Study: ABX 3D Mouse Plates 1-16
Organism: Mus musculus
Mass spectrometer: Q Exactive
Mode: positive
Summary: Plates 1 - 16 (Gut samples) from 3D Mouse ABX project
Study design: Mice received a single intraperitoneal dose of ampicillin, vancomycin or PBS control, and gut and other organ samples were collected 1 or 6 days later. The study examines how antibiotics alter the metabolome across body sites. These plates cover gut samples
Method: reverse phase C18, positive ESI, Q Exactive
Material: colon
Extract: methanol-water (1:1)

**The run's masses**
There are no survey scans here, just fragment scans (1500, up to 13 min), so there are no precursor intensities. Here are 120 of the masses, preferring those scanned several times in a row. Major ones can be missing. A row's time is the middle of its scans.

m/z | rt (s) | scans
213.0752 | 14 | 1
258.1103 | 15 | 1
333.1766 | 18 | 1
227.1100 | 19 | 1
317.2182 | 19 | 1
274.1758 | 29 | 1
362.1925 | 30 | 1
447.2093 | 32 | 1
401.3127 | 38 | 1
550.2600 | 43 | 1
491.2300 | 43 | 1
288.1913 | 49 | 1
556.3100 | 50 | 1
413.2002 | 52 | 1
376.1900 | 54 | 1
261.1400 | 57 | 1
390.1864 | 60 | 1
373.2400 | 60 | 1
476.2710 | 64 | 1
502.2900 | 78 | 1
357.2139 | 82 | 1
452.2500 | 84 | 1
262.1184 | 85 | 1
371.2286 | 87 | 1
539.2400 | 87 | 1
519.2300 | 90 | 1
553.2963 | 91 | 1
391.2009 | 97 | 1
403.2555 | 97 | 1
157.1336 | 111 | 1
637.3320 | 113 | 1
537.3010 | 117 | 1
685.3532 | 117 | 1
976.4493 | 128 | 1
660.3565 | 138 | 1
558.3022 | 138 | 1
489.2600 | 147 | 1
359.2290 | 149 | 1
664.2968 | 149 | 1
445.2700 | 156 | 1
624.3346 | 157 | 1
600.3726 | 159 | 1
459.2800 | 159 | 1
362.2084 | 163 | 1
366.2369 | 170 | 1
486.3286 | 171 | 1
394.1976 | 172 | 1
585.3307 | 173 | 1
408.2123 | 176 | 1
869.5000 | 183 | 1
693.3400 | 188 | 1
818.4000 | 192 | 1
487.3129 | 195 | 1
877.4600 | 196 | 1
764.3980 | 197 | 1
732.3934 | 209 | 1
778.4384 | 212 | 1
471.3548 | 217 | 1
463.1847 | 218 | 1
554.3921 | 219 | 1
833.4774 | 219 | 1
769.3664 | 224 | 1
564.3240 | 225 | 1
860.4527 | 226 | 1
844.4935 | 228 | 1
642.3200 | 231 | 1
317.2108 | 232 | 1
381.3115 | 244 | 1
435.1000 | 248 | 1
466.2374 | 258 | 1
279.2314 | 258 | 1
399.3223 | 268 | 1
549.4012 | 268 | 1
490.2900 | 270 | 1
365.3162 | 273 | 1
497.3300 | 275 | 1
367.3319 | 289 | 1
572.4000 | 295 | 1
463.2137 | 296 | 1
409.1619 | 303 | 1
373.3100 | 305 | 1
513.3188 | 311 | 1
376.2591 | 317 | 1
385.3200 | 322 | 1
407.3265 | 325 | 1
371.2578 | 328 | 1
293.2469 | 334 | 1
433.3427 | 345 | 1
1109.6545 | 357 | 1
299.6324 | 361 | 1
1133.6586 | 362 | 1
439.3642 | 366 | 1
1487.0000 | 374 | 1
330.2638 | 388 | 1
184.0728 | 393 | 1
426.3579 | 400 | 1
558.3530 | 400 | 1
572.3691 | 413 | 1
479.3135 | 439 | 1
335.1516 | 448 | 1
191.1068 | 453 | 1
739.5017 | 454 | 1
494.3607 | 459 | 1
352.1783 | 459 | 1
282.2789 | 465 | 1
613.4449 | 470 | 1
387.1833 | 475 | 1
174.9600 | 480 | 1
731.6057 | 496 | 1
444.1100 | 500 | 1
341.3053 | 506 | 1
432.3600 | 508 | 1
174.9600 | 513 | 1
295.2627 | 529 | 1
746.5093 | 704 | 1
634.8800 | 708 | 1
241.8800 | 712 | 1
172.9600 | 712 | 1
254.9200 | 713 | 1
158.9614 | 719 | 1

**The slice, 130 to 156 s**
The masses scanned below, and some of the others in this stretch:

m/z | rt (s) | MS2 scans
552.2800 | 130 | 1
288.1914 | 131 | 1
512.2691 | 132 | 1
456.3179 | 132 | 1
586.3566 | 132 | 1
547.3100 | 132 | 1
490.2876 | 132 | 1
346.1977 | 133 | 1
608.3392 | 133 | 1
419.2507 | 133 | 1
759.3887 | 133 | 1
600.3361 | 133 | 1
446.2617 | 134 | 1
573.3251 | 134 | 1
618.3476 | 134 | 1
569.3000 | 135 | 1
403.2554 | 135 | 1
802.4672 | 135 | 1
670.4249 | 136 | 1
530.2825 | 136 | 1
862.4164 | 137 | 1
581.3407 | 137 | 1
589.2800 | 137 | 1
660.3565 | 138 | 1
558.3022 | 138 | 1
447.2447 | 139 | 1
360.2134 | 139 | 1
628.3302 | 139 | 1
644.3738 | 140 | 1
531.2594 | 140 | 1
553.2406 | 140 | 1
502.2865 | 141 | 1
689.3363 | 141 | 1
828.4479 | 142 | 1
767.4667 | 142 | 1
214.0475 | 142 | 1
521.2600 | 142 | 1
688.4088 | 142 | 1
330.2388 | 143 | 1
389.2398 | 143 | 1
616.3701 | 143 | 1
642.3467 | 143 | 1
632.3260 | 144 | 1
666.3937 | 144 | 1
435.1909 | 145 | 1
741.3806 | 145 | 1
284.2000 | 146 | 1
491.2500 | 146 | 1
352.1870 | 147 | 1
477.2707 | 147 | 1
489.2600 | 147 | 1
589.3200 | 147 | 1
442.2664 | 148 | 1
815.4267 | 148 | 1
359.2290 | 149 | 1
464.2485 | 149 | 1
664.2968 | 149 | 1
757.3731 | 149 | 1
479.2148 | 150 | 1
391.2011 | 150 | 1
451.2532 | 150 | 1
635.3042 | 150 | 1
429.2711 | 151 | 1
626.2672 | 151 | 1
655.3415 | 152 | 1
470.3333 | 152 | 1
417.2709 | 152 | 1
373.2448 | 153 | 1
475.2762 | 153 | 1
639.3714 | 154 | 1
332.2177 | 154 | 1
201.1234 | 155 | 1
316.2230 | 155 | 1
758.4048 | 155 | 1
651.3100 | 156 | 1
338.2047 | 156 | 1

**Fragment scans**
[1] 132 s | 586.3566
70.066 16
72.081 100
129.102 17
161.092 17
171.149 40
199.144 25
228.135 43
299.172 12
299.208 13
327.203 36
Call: Ion C26H48N7O8+, likely [M+H]+ of C26H47N7O8; structure open.
Fragment ions:
  m/z 70.066 C4H8N+
  m/z 72.081 C4H10N+
  m/z 161.092 C6H13N2O3+
  m/z 171.149 C9H19N2O+
  m/z 199.144 C10H19N2O2+
  m/z 228.135 C10H18N3O3+
  m/z 299.208 C14H27N4O3+

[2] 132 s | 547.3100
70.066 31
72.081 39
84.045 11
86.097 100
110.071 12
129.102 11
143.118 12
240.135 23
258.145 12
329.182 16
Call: Tentative composition C28H43N4O7+. This spectrum alone may not be enough to confirm it.
Fragment ions:
  m/z 70.066 C4H8N+
  m/z 72.081 C4H10N+
  m/z 84.045 C4H6NO+
  m/z 86.097 C5H12N+
  m/z 110.071 C5H8N3+
  m/z 143.118 C7H15N2O+
  m/z 240.135 C11H18N3O3+
  m/z 258.145 C11H20N3O4+
  m/z 329.182 C14H25N4O5+

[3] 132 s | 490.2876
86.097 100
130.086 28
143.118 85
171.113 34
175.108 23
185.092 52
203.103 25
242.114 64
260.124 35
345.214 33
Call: Ion C21H40N5O8+, likely [M+H]+ of C21H39N5O8; structure open.
Fragment ions:
  m/z 86.097 C5H12N+
  m/z 130.086 C6H12NO2+
  m/z 143.118 C7H15N2O+
  m/z 171.113 C8H15N2O2+
  m/z 175.108 C7H15N2O3+
  m/z 185.092 C8H13N2O3+
  m/z 203.103 C8H15N2O4+
  m/z 242.114 C10H16N3O4+
  m/z 260.124 C10H18N3O5+
  m/z 345.214 C15H29N4O5+

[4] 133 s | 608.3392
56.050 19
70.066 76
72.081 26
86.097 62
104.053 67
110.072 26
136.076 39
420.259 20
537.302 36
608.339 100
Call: Comes out with scan 1, and together they fit one molecule, C26H47N7O8, as [M+H]+ there and [M+Na]+ here. So this ion is probably C26H47N7NaO8+.
Fragment ions:
  m/z 56.050 C3H6N+
  m/z 70.066 C4H8N+
  m/z 72.081 C4H10N+
  m/z 86.097 C5H12N+
  m/z 110.072 C5H8N3+
  m/z 136.076 C8H10NO+
  m/z 608.339 C26H47N7NaO8+ precursor

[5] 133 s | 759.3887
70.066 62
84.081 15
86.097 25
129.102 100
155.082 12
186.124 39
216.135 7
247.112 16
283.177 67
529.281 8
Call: Small ions: 155.082 C7H11N2O2+, 86.097 C5H12N+, 84.081 C5H10N+, 70.066 C4H8N+. Commonly read as 86.097 (leucine or isoleucine immonium), 84.081 (lysine or pipecolate immonium), 70.066 (proline immonium), though other structures fit.

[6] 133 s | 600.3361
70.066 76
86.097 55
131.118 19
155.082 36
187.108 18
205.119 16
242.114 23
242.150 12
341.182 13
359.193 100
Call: Ion C26H46N7O9+, likely [M+H]+ of C26H45N7O9; structure open.
Fragment ions:
  m/z 70.066 C4H8N+
  m/z 86.097 C5H12N+
  m/z 131.118 C6H15N2O+
  m/z 155.082 C7H11N2O2+
  m/z 187.108 C8H15N2O3+
  m/z 205.119 C8H17N2O4+
  m/z 242.114 C10H16N3O4+
  m/z 242.150 C11H20N3O3+
  m/z 359.193 C15H27N4O6+

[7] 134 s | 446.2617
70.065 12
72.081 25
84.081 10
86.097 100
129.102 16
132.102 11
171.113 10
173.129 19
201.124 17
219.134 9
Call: Ion C19H36N5O7+, likely [M+H]+ of C19H35N5O7; structure open. Likely class: Polypeptides. This scan alone may not settle the call.
Fragment ions:
  m/z 70.065 C4H8N+
  m/z 72.081 C4H10N+
  m/z 84.081 C5H10N+
  m/z 86.097 C5H12N+
  m/z 132.102 C6H14NO2+
  m/z 171.113 C8H15N2O2+
  m/z 173.129 C8H17N2O2+
  m/z 201.124 C9H17N2O3+
  m/z 219.134 C9H19N2O4+

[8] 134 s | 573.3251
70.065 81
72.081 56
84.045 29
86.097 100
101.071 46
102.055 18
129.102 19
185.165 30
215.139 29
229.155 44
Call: Ion C25H45N6O9+, likely [M+H]+ of C25H44N6O9; structure open. This scan alone may not settle the call.
Fragment ions:
  m/z 70.065 C4H8N+
  m/z 72.081 C4H10N+
  m/z 84.045 C4H6NO+
  m/z 86.097 C5H12N+
  m/z 101.071 C4H9N2O+
  m/z 102.055 C4H8NO2+
  m/z 185.165 C10H21N2O+
  m/z 215.139 C10H19N2O3+
  m/z 229.155 C11H21N2O3+

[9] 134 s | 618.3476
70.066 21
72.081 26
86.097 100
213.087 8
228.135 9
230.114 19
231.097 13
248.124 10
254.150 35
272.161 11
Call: Tentative composition C26H48N7O10+.
Fragment ions:
  m/z 70.066 C4H8N+
  m/z 72.081 C4H10N+
  m/z 86.097 C5H12N+
  m/z 213.087 C9H13N2O4+
  m/z 228.135 C10H18N3O3+
  m/z 230.114 C9H16N3O4+
  m/z 231.097 C9H15N2O5+
  m/z 248.124 C9H18N3O5+
  m/z 254.150 C12H20N3O3+
Chance of each structure for C26H47N7O10 [M+H]+:
  CC(C)CC(NC(=O)C(NC(=O)CN)C(C)O)C(=O)NC(C(=O)NC(CCC(N)=O)C(=O)NC(C(=O)O)C(C)O)C(C)C (in silico) (12%)
  none of these (88%)

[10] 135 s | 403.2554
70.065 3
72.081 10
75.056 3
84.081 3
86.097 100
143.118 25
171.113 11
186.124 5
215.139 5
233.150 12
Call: Ion C18H35N4O6+, likely [M+H]+ of C18H34N4O6; structure open. Likely class: Polypeptides.
Fragment ions:
  m/z 72.081 C4H10N+
  m/z 86.097 C5H12N+
  m/z 143.118 C7H15N2O+
  m/z 171.113 C8H15N2O2+
  m/z 186.124 C8H16N3O2+
  m/z 215.139 C10H19N2O3+
  m/z 233.150 C10H21N2O4+

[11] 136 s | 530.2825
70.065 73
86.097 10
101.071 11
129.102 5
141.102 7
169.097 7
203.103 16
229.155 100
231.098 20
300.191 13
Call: Ion C23H40N5O9+, likely [M+H]+ of C23H39N5O9; structure open.
Fragment ions:
  m/z 70.065 C4H8N+
  m/z 86.097 C5H12N+
  m/z 101.071 C4H9N2O+
  m/z 141.102 C7H13N2O+
  m/z 169.097 C8H13N2O2+
  m/z 203.103 C8H15N2O4+
  m/z 229.155 C11H21N2O3+
  m/z 231.098 C9H15N2O5+
  m/z 300.191 C14H26N3O4+

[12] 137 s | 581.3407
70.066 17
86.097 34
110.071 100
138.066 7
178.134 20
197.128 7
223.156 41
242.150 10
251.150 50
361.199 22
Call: Ion C26H45N8O7+, likely [M+H]+ of C26H44N8O7; structure open. Likely class: Polypeptides.
Fragment ions:
  m/z 70.066 C4H8N+
  m/z 86.097 C5H12N+
  m/z 110.071 C5H8N3+
  m/z 138.066 C6H8N3O+
  m/z 178.134 C10H16N3+
  m/z 197.128 C10H17N2O2+
  m/z 223.156 C11H19N4O+
  m/z 242.150 C11H20N3O3+
  m/z 251.150 C12H19N4O2+
Chance of each structure for C26H44N8O7 [M+H]+:
  CC(C)CC(NC(=O)C(N)Cc1cnc[nH]1)C(=O)NC(CCC(N)=O)C(=O)NC(CC(C)C)C(=O)NC(C)C(=O)O (in silico) (8%)
  CC(C)CC(N)C(=O)NC(Cc1cnc[nH]1)C(=O)NC(CCC(N)=O)C(=O)NC(CC(C)C)C(=O)NC(C)C(=O)O (in silico) (4%)
  none of these (88%)

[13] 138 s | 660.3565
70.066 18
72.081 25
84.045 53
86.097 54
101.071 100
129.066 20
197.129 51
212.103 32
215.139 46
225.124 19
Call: Ion C28H50N7O11+, likely [M+H]+ of C28H49N7O11; structure open. Likely class: Carboxylic acids and derivatives.
Fragment ions:
  m/z 70.066 C4H8N+
  m/z 72.081 C4H10N+
  m/z 84.045 C4H6NO+
  m/z 86.097 C5H12N+
  m/z 101.071 C4H9N2O+
  m/z 129.066 C5H9N2O2+
  m/z 197.129 C10H17N2O2+
  m/z 212.103 C9H14N3O3+
  m/z 215.139 C10H19N2O3+
  m/z 225.124 C11H17N2O3+

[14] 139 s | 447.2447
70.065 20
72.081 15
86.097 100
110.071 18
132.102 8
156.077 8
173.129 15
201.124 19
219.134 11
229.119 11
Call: Ion C19H35N4O8+, likely [M+H]+ of C19H34N4O8; structure open. Likely class: Polypeptides.
Fragment ions:
  m/z 70.065 C4H8N+
  m/z 72.081 C4H10N+
  m/z 86.097 C5H12N+
  m/z 110.071 C5H8N3+
  m/z 132.102 C6H14NO2+
  m/z 156.077 C6H10N3O2+
  m/z 173.129 C8H17N2O2+
  m/z 201.124 C9H17N2O3+
  m/z 219.134 C9H19N2O4+
  m/z 229.119 C10H17N2O4+
Chance of each structure for C19H34N4O8 [M+H]+:
  CCC(C)C(NC(=O)C(CO)NC(=O)C(CC(=O)O)NC(=O)C(N)CC(C)C)C(=O)O (in silico) (8%)
  CC(C)CC(N)C(=O)NC(CC(=O)O)C(=O)NC(CO)C(=O)NC(CC(C)C)C(=O)O (in silico) (4%)
  none of these (88%)

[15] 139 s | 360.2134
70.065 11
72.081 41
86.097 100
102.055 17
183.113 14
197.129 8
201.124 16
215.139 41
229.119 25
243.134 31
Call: Ion C16H30N3O6+, likely [M+H]+ of C16H29N3O6; structure open.
Fragment ions:
  m/z 70.065 C4H8N+
  m/z 72.081 C4H10N+
  m/z 86.097 C5H12N+
  m/z 102.055 C4H8NO2+
  m/z 183.113 C9H15N2O2+
  m/z 197.129 C10H17N2O2+
  m/z 201.124 C9H17N2O3+
  m/z 215.139 C10H19N2O3+
  m/z 229.119 C10H17N2O4+
  m/z 243.134 C11H19N2O4+
Chance of each structure for C16H29N3O6 [M+H]+:
  Ile-Glu-Val, CCC(C)C(N)C(=O)NC(CCC(=O)O)C(=O)NC(C(=O)O)C(C)C (43%)
  Leu-Glu-Val, CC(C)CC(N)C(=O)NC(CCC(=O)O)C(=O)NC(C(=O)O)C(C)C (9%)
  none of these (48%)

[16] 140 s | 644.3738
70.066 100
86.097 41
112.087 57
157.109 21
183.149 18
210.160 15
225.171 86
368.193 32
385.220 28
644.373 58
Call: Ion C27H50N9O9+, likely [M+H]+ of C27H49N9O9; structure open.
Fragment ions:
  m/z 70.066 C4H8N+
  m/z 86.097 C5H12N+
  m/z 112.087 C5H10N3+
  m/z 157.109 C6H13N4O+
  m/z 183.149 C10H19N2O+
  m/z 210.160 C11H20N3O+
  m/z 225.171 C11H21N4O+
  m/z 644.373 C27H50N9O9+ precursor

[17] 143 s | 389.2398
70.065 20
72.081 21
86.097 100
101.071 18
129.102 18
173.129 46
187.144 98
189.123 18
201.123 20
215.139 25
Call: Ion C17H33N4O6+, likely [M+H]+ of C17H32N4O6; structure open.
Fragment ions:
  m/z 70.065 C4H8N+
  m/z 72.081 C4H10N+
  m/z 86.097 C5H12N+
  m/z 101.071 C4H9N2O+
  m/z 173.129 C8H17N2O2+
  m/z 187.144 C9H19N2O2+
  m/z 189.123 C8H17N2O3+
  m/z 201.123 C9H17N2O3+
  m/z 215.139 C10H19N2O3+

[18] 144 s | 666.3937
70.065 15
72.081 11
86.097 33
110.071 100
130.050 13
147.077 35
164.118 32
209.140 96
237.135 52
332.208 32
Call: Ion C30H52N9O8+, likely [M+H]+ of C30H51N9O8; structure open.
Fragment ions:
  m/z 70.065 C4H8N+
  m/z 72.081 C4H10N+
  m/z 86.097 C5H12N+
  m/z 110.071 C5H8N3+
  m/z 130.050 C5H8NO3+
  m/z 147.077 C5H11N2O3+
  m/z 164.118 C9H14N3+
  m/z 209.140 C10H17N4O+
  m/z 237.135 C11H17N4O2+

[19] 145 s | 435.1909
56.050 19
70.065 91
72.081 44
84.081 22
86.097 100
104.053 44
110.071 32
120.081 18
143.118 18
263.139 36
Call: Ion C17H31N4O7S+, likely [M+H]+ of C17H30N4O7S; structure open.
Fragment ions:
  m/z 56.050 C3H6N+
  m/z 70.065 C4H8N+
  m/z 72.081 C4H10N+
  m/z 84.081 C5H10N+
  m/z 86.097 C5H12N+
  m/z 104.053 C4H10NS+
  m/z 110.071 C5H8N3+
  m/z 120.081 C8H10N+
  m/z 143.118 C7H15N2O+
  m/z 263.139 C14H19N2O3+

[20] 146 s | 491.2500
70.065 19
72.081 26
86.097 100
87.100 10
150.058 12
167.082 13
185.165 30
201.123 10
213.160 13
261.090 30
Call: Ion formula C24H35N4O7+; adduct and structure open. Another ion of the same compound would help confirm this.
Fragment ions:
  m/z 70.065 C4H8N+
  m/z 72.081 C4H10N+
  m/z 86.097 C5H12N+
  m/z 167.082 C8H11N2O2+
  m/z 185.165 C10H21N2O+
  m/z 201.123 C9H17N2O3+
  m/z 213.160 C11H21N2O2+
  m/z 261.090 C18H13O2+

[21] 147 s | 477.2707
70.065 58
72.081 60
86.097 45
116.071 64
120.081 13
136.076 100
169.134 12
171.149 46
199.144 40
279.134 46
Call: Ion C24H37N4O6+, likely [M+H]+ of C24H36N4O6; structure open.
Fragment ions:
  m/z 70.065 C4H8N+
  m/z 72.081 C4H10N+
  m/z 86.097 C5H12N+
  m/z 116.071 C5H10NO2+
  m/z 120.081 C8H10N+
  m/z 136.076 C8H10NO+
  m/z 169.134 C9H17N2O+
  m/z 171.149 C9H19N2O+
  m/z 199.144 C10H19N2O2+
  m/z 279.134 C14H19N2O4+
Chance of each structure for C24H36N4O6 [M+H]+:
  CC(C)C(N)C(=O)NC(C(=O)NC(Cc1ccc(O)cc1)C(=O)N1CCCC1C(=O)O)C(C)C (in silico) (19%)
  none of these (81%)

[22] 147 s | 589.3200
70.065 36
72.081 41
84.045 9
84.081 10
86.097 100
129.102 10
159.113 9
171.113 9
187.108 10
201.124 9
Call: Small ions: 171.113 C8H15N2O2+, 159.113 C7H15N2O2+, 86.097 C5H12N+, 84.081 C5H10N+, 84.045 C4H6NO+, 72.081 C4H10N+, 70.065 C4H8N+. Commonly read as 86.097 (leucine or isoleucine immonium), 70.065 (proline immonium), though other structures fit. Ranked ion formulas (unconfirmed): C25H45N6O10+, score 0.13.

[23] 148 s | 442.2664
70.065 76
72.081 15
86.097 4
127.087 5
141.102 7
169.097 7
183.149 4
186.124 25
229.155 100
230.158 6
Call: Ion C20H36N5O6+, likely [M+H]+ of C20H35N5O6; structure open.
Fragment ions:
  m/z 70.065 C4H8N+
  m/z 72.081 C4H10N+
  m/z 86.097 C5H12N+
  m/z 127.087 C6H11N2O+
  m/z 141.102 C7H13N2O+
  m/z 169.097 C8H13N2O2+
  m/z 183.149 C10H19N2O+
  m/z 186.124 C8H16N3O2+
  m/z 229.155 C11H21N2O3+
Chance of each structure for C20H35N5O6 [M+H]+:
  CCC(C)C(NC(=O)C1CCCN1C(=O)C(NC(=O)C(N)CC(N)=O)C(C)C)C(=O)O (in silico) (10%)
  CC(C)CC(NC(=O)C1CCCN1C(=O)C(NC(=O)C(N)CC(N)=O)C(C)C)C(=O)O (in silico) (5%)
  none of these (85%)

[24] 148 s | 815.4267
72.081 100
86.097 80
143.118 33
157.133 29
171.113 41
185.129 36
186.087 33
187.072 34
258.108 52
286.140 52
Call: Small ions: 171.113 C8H15N2O2+, 143.118 C7H15N2O+, 86.097 C5H12N+, 72.081 C4H10N+. Commonly read as 86.097 (leucine or isoleucine immonium), though other structures fit.

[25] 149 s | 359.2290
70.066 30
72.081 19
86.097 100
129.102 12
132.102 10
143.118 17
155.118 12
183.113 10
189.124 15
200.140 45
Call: [M+H]+ of C16H30N4O5; a weak lead is Asn-Leu-Ile, CCC(C)C(NC(=O)C(CC(C)C)NC(=O)C(N)CC(N)=O)C(=O)O or something close to it. Likely class: Polypeptides.
Fragment ions:
  m/z 70.066 C4H8N+
  m/z 72.081 C4H10N+
  m/z 86.097 C5H12N+
  m/z 132.102 C6H14NO2+
  m/z 143.118 C7H15N2O+
  m/z 155.118 C8H15N2O+
  m/z 183.113 C9H15N2O2+
  m/z 189.124 C8H17N2O3+
  m/z 200.140 C9H18N3O2+

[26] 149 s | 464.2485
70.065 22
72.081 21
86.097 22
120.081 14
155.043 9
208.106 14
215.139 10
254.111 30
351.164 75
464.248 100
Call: Comes out with scan 23, and together they fit one molecule, C20H35N5O6, as [M+H]+ there and [M+Na]+ here. That would make the ion C20H35N5NaO6+.
Fragment ions:
  m/z 70.065 C4H8N+
  m/z 72.081 C4H10N+
  m/z 86.097 C5H12N+
  m/z 120.081 C8H10N+
  m/z 155.043 C4H8N2NaO3+
  m/z 208.106 C8H15N3NaO2+
  m/z 215.139 C10H19N2O3+
  m/z 254.111 C9H17N3NaO4+
  m/z 351.164 C14H24N4NaO5+
  m/z 464.248 C20H35N5NaO6+ precursor

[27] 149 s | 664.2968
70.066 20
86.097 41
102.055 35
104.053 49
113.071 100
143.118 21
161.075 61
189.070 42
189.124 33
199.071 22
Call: Ion C26H46N7O11S+, likely [M+H]+ of C26H45N7O11S; structure open.
Fragment ions:
  m/z 70.066 C4H8N+
  m/z 86.097 C5H12N+
  m/z 102.055 C4H8NO2+
  m/z 104.053 C4H10NS+
  m/z 113.071 C5H9N2O+
  m/z 143.118 C7H15N2O+
  m/z 161.075 C6H13N2OS+
  m/z 189.124 C8H17N2O3+
  m/z 199.071 C8H11N2O4+

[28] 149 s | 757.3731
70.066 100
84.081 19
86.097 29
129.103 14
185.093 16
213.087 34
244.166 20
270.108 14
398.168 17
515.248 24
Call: Tentative composition C32H53N8O13+. Likely class: Polypeptides.
Fragment ions:
  m/z 70.066 C4H8N+
  m/z 84.081 C5H10N+
  m/z 86.097 C5H12N+
  m/z 185.093 C8H13N2O3+
  m/z 213.087 C9H13N2O4+
  m/z 244.166 C11H22N3O3+
  m/z 270.108 C11H16N3O5+

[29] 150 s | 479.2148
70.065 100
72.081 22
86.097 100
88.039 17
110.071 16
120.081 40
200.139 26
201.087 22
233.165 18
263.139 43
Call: Tentative composition C22H31N4O8+. Another ion of the same compound would help confirm this.
Fragment ions:
  m/z 70.065 C4H8N+
  m/z 72.081 C4H10N+
  m/z 86.097 C5H12N+
  m/z 88.039 C3H6NO2+
  m/z 110.071 C5H8N3+
  m/z 120.081 C8H10N+
  m/z 200.139 C9H18N3O2+
  m/z 201.087 C8H13N2O4+
  m/z 233.165 C14H21N2O+
  m/z 263.139 C14H19N2O3+

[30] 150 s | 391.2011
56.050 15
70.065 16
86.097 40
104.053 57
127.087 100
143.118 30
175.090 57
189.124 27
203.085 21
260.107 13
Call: Ion C16H31N4O5S+, likely [M+H]+ of C16H30N4O5S; structure open. Likely class: Polypeptides.
Fragment ions:
  m/z 56.050 C3H6N+
  m/z 70.065 C4H8N+
  m/z 86.097 C5H12N+
  m/z 104.053 C4H10NS+
  m/z 127.087 C6H11N2O+
  m/z 143.118 C7H15N2O+
  m/z 175.090 C7H15N2OS+
  m/z 189.124 C8H17N2O3+
  m/z 260.107 C10H18N3O3S+

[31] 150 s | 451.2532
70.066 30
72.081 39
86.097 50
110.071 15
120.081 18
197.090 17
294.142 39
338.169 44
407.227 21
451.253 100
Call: Tentative composition C20H36N4NaO6+.
Fragment ions:
  m/z 70.066 C4H8N+
  m/z 72.081 C4H10N+
  m/z 86.097 C5H12N+
  m/z 110.071 C5H8N3+
  m/z 120.081 C8H10N+
  m/z 197.090 C7H14N2NaO3+
  m/z 294.142 C12H21N3NaO4+
  m/z 338.169 C14H25N3NaO5+
  m/z 407.227 C18H32N4NaO5+ loss of C2H4O
  m/z 451.253 C20H36N4NaO6+ precursor

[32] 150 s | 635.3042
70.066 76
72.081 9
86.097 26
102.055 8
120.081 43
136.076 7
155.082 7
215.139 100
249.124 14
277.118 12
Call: Ion C29H43N6O10+, likely [M+H]+ of C29H42N6O10; structure open.
Fragment ions:
  m/z 70.066 C4H8N+
  m/z 72.081 C4H10N+
  m/z 86.097 C5H12N+
  m/z 102.055 C4H8NO2+
  m/z 120.081 C8H10N+
  m/z 136.076 C8H10NO+
  m/z 155.082 C7H11N2O2+
  m/z 215.139 C10H19N2O3+
  m/z 249.124 C13H17N2O3+
  m/z 277.118 C14H17N2O4+
Chance of each structure for C29H42N6O10 [M+H]+:
  CC(C)C(NC(=O)C1CCCN1C(=O)C(CO)NC(=O)CNC(=O)C(CCC(=O)O)NC(=O)C(N)Cc1ccccc1)C(=O)O (in silico) (21%)
  none of these (79%)

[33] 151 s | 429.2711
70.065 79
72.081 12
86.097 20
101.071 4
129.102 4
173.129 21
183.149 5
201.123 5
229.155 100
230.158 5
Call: Ion C20H37N4O6+, likely [M+H]+ of C20H36N4O6; structure open.
Fragment ions:
  m/z 70.065 C4H8N+
  m/z 72.081 C4H10N+
  m/z 86.097 C5H12N+
  m/z 101.071 C4H9N2O+
  m/z 173.129 C8H17N2O2+
  m/z 183.149 C10H19N2O+
  m/z 201.123 C9H17N2O3+
  m/z 229.155 C11H21N2O3+
Chance of each structure for C20H36N4O6 [M+H]+:
  CCC(C)C(NC(=O)C1CCCN1C(=O)C(NC(=O)C(N)C(C)O)C(C)C)C(=O)O (in silico) (9%)
  CC(C)CC(NC(=O)C1CCCN1C(=O)C(NC(=O)C(N)C(C)O)C(C)C)C(=O)O (in silico) (3%)
  none of these (88%)

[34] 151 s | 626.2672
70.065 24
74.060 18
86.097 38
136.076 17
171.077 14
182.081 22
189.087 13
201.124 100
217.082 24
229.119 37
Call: [M+H]+ of C27H39N5O12; a weak lead is CC(C)CC(NC(=O)C(N)CC(=O)O)C(=O)NC(C(=O)NC(CC(=O)O)C(=O)NC(Cc1ccc(O)cc1)C(=O)O)C(C)O or something close to it.
Fragment ions:
  m/z 70.065 C4H8N+
  m/z 74.060 C3H8NO+
  m/z 86.097 C5H12N+
  m/z 136.076 C8H10NO+
  m/z 171.077 C7H11N2O3+
  m/z 182.081 C9H12NO3+
  m/z 189.087 C7H13N2O4+
  m/z 201.124 C9H17N2O3+
  m/z 217.082 C8H13N2O5+
  m/z 229.119 C10H17N2O4+

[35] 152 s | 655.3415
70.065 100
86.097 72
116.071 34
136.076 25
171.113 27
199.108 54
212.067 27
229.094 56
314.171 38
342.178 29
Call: Ion C28H47N8O10+, likely [M+H]+ of C28H46N8O10; structure open. Likely class: Polypeptides.
Fragment ions:
  m/z 70.065 C4H8N+
  m/z 86.097 C5H12N+
  m/z 116.071 C5H10NO2+
  m/z 136.076 C8H10NO+
  m/z 171.113 C8H15N2O2+
  m/z 199.108 C9H15N2O3+
  m/z 212.067 C8H10N3O4+
  m/z 229.094 C8H13N4O4+
  m/z 314.171 C14H24N3O5+
  m/z 342.178 C14H24N5O5+

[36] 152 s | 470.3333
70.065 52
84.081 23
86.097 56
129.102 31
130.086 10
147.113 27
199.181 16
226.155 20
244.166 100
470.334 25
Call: Ion formula C23H44N5O5+; adduct and structure open. Likely class: Polypeptides.
Fragment ions:
  m/z 70.065 C4H8N+
  m/z 84.081 C5H10N+
  m/z 86.097 C5H12N+
  m/z 130.086 C6H12NO2+
  m/z 147.113 C6H15N2O2+
  m/z 199.181 C11H23N2O+
  m/z 226.155 C11H20N3O2+
  m/z 244.166 C11H22N3O3+
  m/z 470.334 C23H44N5O5+ precursor

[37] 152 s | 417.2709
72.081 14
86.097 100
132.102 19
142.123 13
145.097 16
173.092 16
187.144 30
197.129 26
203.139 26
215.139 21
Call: Ion C19H37N4O6+, likely [M+H]+ of C19H36N4O6; structure open.
Fragment ions:
  m/z 72.081 C4H10N+
  m/z 86.097 C5H12N+
  m/z 132.102 C6H14NO2+
  m/z 142.123 C8H16NO+
  m/z 145.097 C6H13N2O2+
  m/z 173.092 C7H13N2O3+
  m/z 187.144 C9H19N2O2+
  m/z 197.129 C10H17N2O2+
  m/z 203.139 C9H19N2O3+
  m/z 215.139 C10H19N2O3+

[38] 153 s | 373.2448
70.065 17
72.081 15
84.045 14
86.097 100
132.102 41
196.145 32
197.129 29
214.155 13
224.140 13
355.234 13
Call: Ion C17H33N4O5+, likely [M+H]+ of C17H32N4O5; structure open.
Fragment ions:
  m/z 70.065 C4H8N+
  m/z 72.081 C4H10N+
  m/z 84.045 C4H6NO+
  m/z 86.097 C5H12N+
  m/z 132.102 C6H14NO2+
  m/z 196.145 C10H18N3O+
  m/z 197.129 C10H17N2O2+
  m/z 214.155 C10H20N3O2+
  m/z 224.140 C11H18N3O2+
  m/z 355.234 C17H31N4O4+ loss of H2O
Chance of each structure for C17H32N4O5 [M+H]+:
  Gln-Ile-Leu, CCC(C)C(NC(=O)C(N)CCC(N)=O)C(=O)NC(CC(C)C)C(=O)O (8%)
  Gln-Leu-Ile, CCC(C)C(NC(=O)C(CC(C)C)NC(=O)C(N)CCC(N)=O)C(=O)O (5%)
  Gln-Leu-Leu, CC(C)CC(NC(=O)C(CC(C)C)NC(=O)C(N)CCC(N)=O)C(=O)O (5%)
  none of these (82%)

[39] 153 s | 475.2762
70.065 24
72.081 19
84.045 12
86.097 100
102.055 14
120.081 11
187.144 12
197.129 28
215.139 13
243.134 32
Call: Ion C21H39N4O8+, likely [M+H]+ of C21H38N4O8; structure open.
Fragment ions:
  m/z 70.065 C4H8N+
  m/z 72.081 C4H10N+
  m/z 84.045 C4H6NO+
  m/z 86.097 C5H12N+
  m/z 102.055 C4H8NO2+
  m/z 120.081 C8H10N+
  m/z 187.144 C9H19N2O2+
  m/z 197.129 C10H17N2O2+
  m/z 215.139 C10H19N2O3+
  m/z 243.134 C11H19N2O4+

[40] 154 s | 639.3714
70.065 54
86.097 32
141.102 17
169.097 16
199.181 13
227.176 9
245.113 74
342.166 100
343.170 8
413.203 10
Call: Ion C30H51N6O9+, likely [M+H]+ of C30H50N6O9; structure open.
Fragment ions:
  m/z 70.065 C4H8N+
  m/z 86.097 C5H12N+
  m/z 141.102 C7H13N2O+
  m/z 169.097 C8H13N2O2+
  m/z 199.181 C11H23N2O+
  m/z 227.176 C12H23N2O2+
  m/z 245.113 C10H17N2O5+
  m/z 342.166 C15H24N3O6+
  m/z 413.203 C18H29N4O7+
Chance of each structure for C30H50N6O9 [M+H]+:
  CCC(C)C(N)C(=O)NC(C(=O)NC(C)C(=O)N1CCCC1C(=O)N1CCCC1C(=O)NC(CCC(=O)O)C(=O)O)C(C)CC (in silico) (8%)
  CCC(C)C(N)C(=O)NC(CC(C)C)C(=O)NC(C)C(=O)N1CCCC1C(=O)N1CCCC1C(=O)NC(CCC(=O)O)C(=O)O (in silico) (3%)
  none of these (89%)

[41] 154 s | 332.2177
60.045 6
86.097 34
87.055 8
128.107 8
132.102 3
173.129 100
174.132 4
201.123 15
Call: Ion C15H30N3O5+, likely [M+H]+ of C15H29N3O5; structure open. Likely class: Carboxylic acids and derivatives.
Fragment ions:
  m/z 60.045 C2H6NO+
  m/z 86.097 C5H12N+
  m/z 87.055 C3H7N2O+
  m/z 128.107 C7H14NO+
  m/z 173.129 C8H17N2O2+
  m/z 201.123 C9H17N2O3+
Chance of each structure for C15H29N3O5 [M+H]+:
  Ser-Ile-Ile, CCC(C)C(NC(=O)C(NC(=O)C(N)CO)C(C)CC)C(=O)O (16%)
  Ser-Ile-Leu, CCC(C)C(NC(=O)C(N)CO)C(=O)NC(CC(C)C)C(=O)O (10%)
  Ser-Leu-Leu, CC(C)CC(NC(=O)C(CC(C)C)NC(=O)C(N)CO)C(=O)O (4%)
  Ser-Leu-Ile, CCC(C)C(NC(=O)C(CC(C)C)NC(=O)C(N)CO)C(=O)O (4%)
  none of these (66%)

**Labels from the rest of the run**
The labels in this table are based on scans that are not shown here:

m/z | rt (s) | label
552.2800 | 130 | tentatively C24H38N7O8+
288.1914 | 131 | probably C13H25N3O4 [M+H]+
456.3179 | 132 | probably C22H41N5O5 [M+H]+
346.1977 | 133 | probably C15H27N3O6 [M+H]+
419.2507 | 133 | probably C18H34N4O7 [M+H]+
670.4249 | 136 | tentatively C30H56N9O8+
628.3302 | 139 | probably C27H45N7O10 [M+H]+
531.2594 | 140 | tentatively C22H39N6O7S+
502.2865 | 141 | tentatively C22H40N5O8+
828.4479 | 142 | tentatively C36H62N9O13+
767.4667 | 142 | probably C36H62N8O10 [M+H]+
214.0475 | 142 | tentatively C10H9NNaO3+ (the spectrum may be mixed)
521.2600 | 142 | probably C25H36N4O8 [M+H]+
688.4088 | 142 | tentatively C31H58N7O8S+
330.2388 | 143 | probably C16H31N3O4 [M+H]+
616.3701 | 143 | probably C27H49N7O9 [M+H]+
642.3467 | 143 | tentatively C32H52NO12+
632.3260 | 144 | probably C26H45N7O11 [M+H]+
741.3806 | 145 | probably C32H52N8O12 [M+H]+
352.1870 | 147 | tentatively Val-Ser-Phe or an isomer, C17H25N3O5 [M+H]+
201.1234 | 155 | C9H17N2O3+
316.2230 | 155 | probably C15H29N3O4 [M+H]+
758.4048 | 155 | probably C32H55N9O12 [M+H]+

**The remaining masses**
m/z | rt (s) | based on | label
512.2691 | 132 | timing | probably [M+Na]+ of the molecule that gives 490.2876 (C21H39N5O8)
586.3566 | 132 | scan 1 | probably C26H47N7O8 [M+H]+
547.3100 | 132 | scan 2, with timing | tentatively C28H43N4O7+, though it may just be [M+NH4]+ of the molecule that gives 530.2825 (C23H39N5O9)
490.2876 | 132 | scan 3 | probably C21H39N5O8 [M+H]+
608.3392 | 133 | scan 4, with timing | probably [M+Na]+ of the molecule that gives 586.3566 (C26H47N7O8)
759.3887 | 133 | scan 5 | not assigned
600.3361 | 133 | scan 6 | probably C26H45N7O9 [M+H]+
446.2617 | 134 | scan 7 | probably C19H35N5O7 [M+H]+
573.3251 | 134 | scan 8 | probably C25H44N6O9 [M+H]+
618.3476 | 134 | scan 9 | tentatively C26H48N7O10+
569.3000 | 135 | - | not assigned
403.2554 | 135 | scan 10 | probably C18H34N4O6 [M+H]+
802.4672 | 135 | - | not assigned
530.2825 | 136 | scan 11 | probably C23H39N5O9 [M+H]+
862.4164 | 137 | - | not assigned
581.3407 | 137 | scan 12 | probably C26H44N8O7 [M+H]+
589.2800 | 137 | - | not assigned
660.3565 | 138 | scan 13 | probably C28H49N7O11 [M+H]+
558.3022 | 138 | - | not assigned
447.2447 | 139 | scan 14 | probably C19H34N4O8 [M+H]+
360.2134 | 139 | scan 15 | probably C16H29N3O6 [M+H]+
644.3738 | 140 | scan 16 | probably C27H49N9O9 [M+H]+
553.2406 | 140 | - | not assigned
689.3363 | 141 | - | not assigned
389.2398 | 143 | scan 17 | probably C17H32N4O6 [M+H]+
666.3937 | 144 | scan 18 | probably C30H51N9O8 [M+H]+
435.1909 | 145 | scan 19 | probably C17H30N4O7S [M+H]+
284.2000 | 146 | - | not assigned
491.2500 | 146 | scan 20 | probably C24H35N4O7+
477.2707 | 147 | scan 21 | probably C24H36N4O6 [M+H]+
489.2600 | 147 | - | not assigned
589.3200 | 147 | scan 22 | not assigned
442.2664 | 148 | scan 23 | probably C20H35N5O6 [M+H]+
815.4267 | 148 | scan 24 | not assigned
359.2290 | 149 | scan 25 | tentatively Asn-Leu-Ile or an isomer, C16H30N4O5 [M+H]+
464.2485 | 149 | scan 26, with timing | probably [M+Na]+ of the molecule that gives 442.2664 (C20H35N5O6)
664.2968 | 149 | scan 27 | probably C26H45N7O11S [M+H]+
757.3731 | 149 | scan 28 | tentatively C32H53N8O13+
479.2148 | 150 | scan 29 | tentatively C22H31N4O8+
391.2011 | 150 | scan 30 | probably C16H30N4O5S [M+H]+
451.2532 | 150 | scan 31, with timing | probably [M+Na]+ of the molecule that gives 429.2711 (C20H36N4O6)
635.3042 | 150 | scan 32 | probably C29H42N6O10 [M+H]+
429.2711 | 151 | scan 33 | probably C20H36N4O6 [M+H]+
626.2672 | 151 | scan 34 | tentatively CC(C)CC(NC(=O)C(N)CC(=O)O)C(=O)NC(C(=O)NC(CC(=O)O)C(=O)NC(Cc1ccc(O)cc1)C(=O)O)C(C)O or an isomer, C27H39N5O12 [M+H]+
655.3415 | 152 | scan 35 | probably C28H46N8O10 [M+H]+
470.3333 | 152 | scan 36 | C23H44N5O5+
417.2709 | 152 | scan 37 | probably C19H36N4O6 [M+H]+
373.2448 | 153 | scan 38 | probably C17H32N4O5 [M+H]+
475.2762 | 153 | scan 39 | probably C21H38N4O8 [M+H]+
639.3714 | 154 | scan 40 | probably C30H50N6O9 [M+H]+
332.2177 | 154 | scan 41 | probably C15H29N3O5 [M+H]+
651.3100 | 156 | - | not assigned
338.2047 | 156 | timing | probably [M+Na]+ of the molecule that gives 316.2230 (C15H29N3O4)

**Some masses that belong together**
- At 132 s, 2 masses probably come from one molecule, C26H47N7O8: 586.3566 [M+H]+ and 608.3392 [M+Na]+.
- At 132 s, 2 masses probably come from one molecule, C21H39N5O8: 490.2876 [M+H]+ and 512.2691 [M+Na]+.
- At 148 s, 2 masses probably come from one molecule, C20H35N5O6: 442.2664 [M+H]+ and 464.2485 [M+Na]+.
- At 151 s, 2 masses probably come from one molecule, C20H36N4O6: 429.2711 [M+H]+ and 451.2532 [M+Na]+.
- At 155 s, 2 masses probably come from one molecule, C15H29N3O4: 316.2230 [M+H]+ and 338.2047 [M+Na]+.